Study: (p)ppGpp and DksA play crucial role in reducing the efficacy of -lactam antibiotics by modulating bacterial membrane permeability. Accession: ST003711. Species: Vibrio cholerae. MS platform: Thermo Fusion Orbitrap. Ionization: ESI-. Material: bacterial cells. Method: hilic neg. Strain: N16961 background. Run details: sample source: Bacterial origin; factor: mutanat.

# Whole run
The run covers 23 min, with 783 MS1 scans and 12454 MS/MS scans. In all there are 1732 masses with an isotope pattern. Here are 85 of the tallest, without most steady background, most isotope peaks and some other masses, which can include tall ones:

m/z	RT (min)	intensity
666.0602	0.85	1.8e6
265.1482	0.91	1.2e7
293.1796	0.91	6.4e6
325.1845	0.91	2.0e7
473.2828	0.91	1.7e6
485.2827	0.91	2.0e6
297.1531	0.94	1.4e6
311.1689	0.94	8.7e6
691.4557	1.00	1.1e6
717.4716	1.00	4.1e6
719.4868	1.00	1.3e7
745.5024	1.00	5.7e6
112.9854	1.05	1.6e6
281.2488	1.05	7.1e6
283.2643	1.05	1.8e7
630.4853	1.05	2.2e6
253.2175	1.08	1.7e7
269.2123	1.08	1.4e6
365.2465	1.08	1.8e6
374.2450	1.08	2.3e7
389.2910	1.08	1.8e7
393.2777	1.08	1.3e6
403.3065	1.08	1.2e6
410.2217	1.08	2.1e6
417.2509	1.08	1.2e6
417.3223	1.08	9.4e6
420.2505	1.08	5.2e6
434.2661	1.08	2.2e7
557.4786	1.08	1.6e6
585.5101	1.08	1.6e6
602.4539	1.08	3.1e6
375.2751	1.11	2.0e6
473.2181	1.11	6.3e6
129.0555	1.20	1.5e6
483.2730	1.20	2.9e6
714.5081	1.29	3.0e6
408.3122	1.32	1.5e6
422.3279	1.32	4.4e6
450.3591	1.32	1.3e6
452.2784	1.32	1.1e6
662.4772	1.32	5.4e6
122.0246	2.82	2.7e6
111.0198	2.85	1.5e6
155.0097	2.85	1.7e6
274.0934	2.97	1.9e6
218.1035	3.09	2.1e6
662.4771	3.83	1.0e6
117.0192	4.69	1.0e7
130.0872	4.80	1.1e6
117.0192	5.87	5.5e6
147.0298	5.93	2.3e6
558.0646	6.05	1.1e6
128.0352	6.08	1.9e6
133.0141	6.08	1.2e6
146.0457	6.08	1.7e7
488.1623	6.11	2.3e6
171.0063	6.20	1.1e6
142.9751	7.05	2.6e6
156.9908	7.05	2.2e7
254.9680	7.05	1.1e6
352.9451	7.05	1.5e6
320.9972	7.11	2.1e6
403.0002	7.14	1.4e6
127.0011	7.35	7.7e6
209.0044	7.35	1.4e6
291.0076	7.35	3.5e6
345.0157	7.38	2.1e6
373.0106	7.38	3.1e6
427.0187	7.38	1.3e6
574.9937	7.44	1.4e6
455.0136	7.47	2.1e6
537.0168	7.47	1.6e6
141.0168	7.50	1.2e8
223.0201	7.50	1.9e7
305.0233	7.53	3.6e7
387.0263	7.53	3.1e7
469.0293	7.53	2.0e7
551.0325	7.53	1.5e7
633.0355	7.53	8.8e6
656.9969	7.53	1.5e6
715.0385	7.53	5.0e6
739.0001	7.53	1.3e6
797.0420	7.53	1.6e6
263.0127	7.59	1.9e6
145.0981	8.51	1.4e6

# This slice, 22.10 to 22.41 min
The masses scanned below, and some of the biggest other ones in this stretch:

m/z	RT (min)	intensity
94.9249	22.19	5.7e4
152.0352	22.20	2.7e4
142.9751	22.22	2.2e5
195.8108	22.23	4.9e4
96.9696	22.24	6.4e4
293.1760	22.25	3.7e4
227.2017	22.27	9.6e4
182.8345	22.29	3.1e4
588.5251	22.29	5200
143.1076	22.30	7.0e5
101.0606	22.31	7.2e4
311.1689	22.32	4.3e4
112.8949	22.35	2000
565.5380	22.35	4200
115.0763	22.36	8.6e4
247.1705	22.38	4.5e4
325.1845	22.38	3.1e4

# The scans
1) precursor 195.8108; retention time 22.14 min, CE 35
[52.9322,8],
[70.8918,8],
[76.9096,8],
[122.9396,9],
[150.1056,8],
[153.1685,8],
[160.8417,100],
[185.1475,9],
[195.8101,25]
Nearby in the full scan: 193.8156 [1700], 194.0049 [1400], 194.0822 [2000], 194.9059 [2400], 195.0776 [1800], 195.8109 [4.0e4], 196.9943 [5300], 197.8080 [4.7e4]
Likely inorganic or metal-containing ion. Estimated probability 0.65.

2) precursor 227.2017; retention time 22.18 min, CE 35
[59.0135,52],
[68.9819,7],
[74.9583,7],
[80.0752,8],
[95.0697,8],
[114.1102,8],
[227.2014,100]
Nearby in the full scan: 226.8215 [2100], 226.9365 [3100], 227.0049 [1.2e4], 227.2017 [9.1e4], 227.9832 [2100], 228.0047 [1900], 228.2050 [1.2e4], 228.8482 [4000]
Likely formula C14H28O2 ([M-H]-, ion C14H27O2-). Estimated probability 0.95.
Peak formulas, by exact mass: 59.0135: C2H3O2- (loss of C12H24); 227.2014: C14H27O2- precursor
Structure candidates for C14H28O2 [M-H]-, most likely first: Dodecyl acetate, CCCCCCCCCCCCOC(C)=O, p=0.13; other, p=0.87

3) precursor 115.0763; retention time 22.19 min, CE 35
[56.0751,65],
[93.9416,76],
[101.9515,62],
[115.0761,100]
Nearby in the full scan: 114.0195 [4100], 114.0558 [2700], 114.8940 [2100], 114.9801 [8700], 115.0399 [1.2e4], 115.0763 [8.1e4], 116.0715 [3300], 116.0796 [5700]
Ion formula probably C6H11O2-. This scan alone may not settle the call. Much of the strong signal is not assigned to this ion.

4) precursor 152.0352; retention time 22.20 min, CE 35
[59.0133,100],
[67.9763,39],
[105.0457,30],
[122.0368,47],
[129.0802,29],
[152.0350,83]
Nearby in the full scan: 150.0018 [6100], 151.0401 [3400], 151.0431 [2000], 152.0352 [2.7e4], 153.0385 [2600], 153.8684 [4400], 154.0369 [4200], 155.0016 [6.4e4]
Likely formula C7H7NO3 ([M-H]-, ion C7H6NO3-).

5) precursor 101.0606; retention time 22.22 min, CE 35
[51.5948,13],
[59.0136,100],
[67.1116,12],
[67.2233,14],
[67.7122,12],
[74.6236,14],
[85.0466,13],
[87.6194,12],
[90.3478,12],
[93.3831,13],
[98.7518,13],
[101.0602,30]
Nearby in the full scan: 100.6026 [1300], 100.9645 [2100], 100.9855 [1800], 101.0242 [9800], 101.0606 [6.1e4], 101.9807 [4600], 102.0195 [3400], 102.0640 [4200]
The ion is C5H9O2-. This scan alone may not settle the call.

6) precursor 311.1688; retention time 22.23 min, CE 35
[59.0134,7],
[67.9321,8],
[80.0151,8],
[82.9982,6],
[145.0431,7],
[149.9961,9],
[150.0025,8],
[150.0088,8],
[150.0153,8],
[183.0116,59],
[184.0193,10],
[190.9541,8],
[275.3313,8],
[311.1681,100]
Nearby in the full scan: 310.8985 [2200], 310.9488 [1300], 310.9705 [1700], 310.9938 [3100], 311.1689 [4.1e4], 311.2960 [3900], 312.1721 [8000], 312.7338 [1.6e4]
The ion is C17H27O3S-. This scan alone may not settle the call.

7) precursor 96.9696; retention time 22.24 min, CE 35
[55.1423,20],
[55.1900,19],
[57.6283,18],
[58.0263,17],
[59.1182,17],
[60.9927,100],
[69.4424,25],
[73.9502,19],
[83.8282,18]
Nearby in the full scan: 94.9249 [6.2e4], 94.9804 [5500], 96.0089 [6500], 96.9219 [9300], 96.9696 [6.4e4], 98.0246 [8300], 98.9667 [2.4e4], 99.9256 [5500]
Ion formula probably CH2ClO3-. This scan alone may not settle the call. Much of the strong signal is not assigned to this ion.

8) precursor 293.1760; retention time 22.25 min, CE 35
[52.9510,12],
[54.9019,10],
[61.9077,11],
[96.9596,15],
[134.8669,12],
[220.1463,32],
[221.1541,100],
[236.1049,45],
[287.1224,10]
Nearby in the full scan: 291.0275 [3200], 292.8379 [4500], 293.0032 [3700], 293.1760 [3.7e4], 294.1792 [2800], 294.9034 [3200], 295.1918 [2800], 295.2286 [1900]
The ion is C17H25O4-. Estimated probability 1.00.
Peak formulas, by exact mass: 220.1463: C14H20O2-•; 221.1541: C14H21O2- (loss of C3H4O2); 236.1049: C13H16O4-•

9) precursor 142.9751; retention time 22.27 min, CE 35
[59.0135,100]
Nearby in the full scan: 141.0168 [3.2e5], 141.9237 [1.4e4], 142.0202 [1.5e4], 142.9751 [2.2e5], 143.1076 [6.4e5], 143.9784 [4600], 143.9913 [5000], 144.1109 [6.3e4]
Ion formula probably C2H4ClO5-. This ion alone may not settle the call. Estimated probability 0.76. The spectrum may be mixed.

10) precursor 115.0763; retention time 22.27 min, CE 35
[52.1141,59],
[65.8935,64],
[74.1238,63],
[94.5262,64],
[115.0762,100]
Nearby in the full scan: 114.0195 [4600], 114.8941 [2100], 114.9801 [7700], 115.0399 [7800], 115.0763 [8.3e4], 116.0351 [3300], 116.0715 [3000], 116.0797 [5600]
Ion formula probably C6H11O2-. This scan alone may not settle the call. Much of the strong signal is not assigned to this ion.

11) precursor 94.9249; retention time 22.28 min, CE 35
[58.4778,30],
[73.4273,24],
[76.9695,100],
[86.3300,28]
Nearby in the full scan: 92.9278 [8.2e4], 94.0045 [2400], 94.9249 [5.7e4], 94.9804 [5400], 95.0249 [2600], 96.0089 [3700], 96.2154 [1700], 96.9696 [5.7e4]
Likely inorganic or metal-containing ion. This scan alone may not settle the call. Estimated probability 0.78.

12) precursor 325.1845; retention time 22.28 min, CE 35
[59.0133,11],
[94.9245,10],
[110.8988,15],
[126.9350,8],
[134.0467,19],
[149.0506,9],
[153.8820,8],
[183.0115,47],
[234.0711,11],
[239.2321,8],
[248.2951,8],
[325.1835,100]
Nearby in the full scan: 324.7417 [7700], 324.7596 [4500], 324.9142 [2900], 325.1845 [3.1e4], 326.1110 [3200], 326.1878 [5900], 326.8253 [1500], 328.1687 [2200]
Ion formula probably C18H29O3S-. This scan alone may not settle the call.

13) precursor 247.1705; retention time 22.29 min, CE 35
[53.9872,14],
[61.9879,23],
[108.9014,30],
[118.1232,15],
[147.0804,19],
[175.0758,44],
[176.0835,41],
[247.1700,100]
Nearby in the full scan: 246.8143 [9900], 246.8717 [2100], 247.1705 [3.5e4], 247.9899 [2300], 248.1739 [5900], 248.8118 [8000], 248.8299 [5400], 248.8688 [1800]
The ion is C16H23O2-. Estimated probability 0.99.
Peak formulas, by exact mass: 147.0804: C10H11O- (loss of C6H12O); 175.0758: C11H11O2- (loss of C5H12); 176.0835: C11H12O2-•; 247.1700: C16H23O2- precursor

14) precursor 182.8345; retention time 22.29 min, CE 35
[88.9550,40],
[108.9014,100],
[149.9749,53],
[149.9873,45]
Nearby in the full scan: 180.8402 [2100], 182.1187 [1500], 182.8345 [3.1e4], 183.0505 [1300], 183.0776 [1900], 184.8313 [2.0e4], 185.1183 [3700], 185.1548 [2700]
Likely inorganic or metal-containing ion. Estimated probability 0.80.

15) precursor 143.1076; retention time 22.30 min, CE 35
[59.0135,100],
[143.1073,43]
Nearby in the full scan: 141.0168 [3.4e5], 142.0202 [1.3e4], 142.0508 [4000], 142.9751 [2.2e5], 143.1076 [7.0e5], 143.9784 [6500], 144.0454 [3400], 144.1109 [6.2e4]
Likely formula C8H16O2 ([M-H]-, ion C8H15O2-). This scan alone may not settle the call. Estimated probability 0.89.
Peak formulas, by exact mass: 59.0135: C2H3O2- (loss of C6H12); 143.1073: C8H15O2- precursor
Structure candidates for C8H16O2 [M-H]-, most likely first: Hexyl acetate, CCCCCCOC(C)=O, p=0.23; other, p=0.77

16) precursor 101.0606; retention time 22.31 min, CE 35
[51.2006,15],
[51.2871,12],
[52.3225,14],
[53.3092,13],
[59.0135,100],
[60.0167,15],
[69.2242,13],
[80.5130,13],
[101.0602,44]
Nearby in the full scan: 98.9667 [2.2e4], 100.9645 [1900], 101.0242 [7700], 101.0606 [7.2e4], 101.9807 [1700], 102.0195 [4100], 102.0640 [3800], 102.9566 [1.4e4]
Likely formula C5H10O2 ([M-H]-, ion C5H9O2-). Estimated probability 0.78.
Peak formulas, by exact mass: 59.0135: C2H3O2- (loss of C3H6); 101.0602: C5H9O2- precursor
Structure candidates for C5H10O2 [M-H]-, most likely first: Propyl acetate, CCCOC(C)=O, p=0.14; Isopropyl acetate, CC(=O)OC(C)C, p=0.11; other, p=0.75

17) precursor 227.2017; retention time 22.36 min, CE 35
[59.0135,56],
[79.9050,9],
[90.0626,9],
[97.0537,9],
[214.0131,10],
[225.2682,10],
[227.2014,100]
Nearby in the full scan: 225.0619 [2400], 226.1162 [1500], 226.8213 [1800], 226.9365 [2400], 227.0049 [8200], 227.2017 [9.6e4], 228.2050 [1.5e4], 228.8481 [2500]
Likely formula C14H28O2 ([M-H]-, ion C14H27O2-). Estimated probability 0.95.
Peak formulas, by exact mass: 59.0135: C2H3O2- (loss of C12H24); 227.2014: C14H27O2- precursor
Structure candidates for C14H28O2 [M-H]-, most likely first: Dodecyl acetate, CCCCCCCCCCCCOC(C)=O, p=0.14; other, p=0.86

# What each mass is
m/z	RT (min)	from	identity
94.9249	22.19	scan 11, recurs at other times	probably an inorganic or metal-containing ion (perhaps background, or a peak's tail)
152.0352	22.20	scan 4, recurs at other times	probably C7H7NO3 [M-H]- (perhaps background, or a peak's tail)
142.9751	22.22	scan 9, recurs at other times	tentatively C2H4ClO5- (the spectrum may be mixed) (perhaps background, or a peak's tail)
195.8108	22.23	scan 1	probably an inorganic or metal-containing ion
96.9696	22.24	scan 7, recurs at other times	tentatively CH2ClO3- (the spectrum may be mixed) (perhaps background, or a peak's tail)
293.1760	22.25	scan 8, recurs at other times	C17H25O4- (perhaps background, or a peak's tail)
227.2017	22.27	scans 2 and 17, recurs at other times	probably C14H28O2 [M-H]- (perhaps background, or a peak's tail)
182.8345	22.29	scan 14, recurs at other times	probably an inorganic or metal-containing ion (perhaps background, or a peak's tail)
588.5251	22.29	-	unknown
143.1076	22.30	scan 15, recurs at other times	probably C8H16O2 [M-H]- (perhaps background, or a peak's tail)
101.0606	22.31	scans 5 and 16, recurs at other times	probably C5H10O2 [M-H]- (perhaps background, or a peak's tail)
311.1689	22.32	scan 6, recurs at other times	probably C17H27O3S- (perhaps background, or a peak's tail)
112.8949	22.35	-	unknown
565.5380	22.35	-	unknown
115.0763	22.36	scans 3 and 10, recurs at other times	tentatively C6H11O2- (the spectrum may be mixed) (perhaps background, or a peak's tail)
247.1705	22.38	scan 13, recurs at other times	C16H23O2- (perhaps background, or a peak's tail)
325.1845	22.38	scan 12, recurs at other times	tentatively C18H29O3S- (perhaps background, or a peak's tail)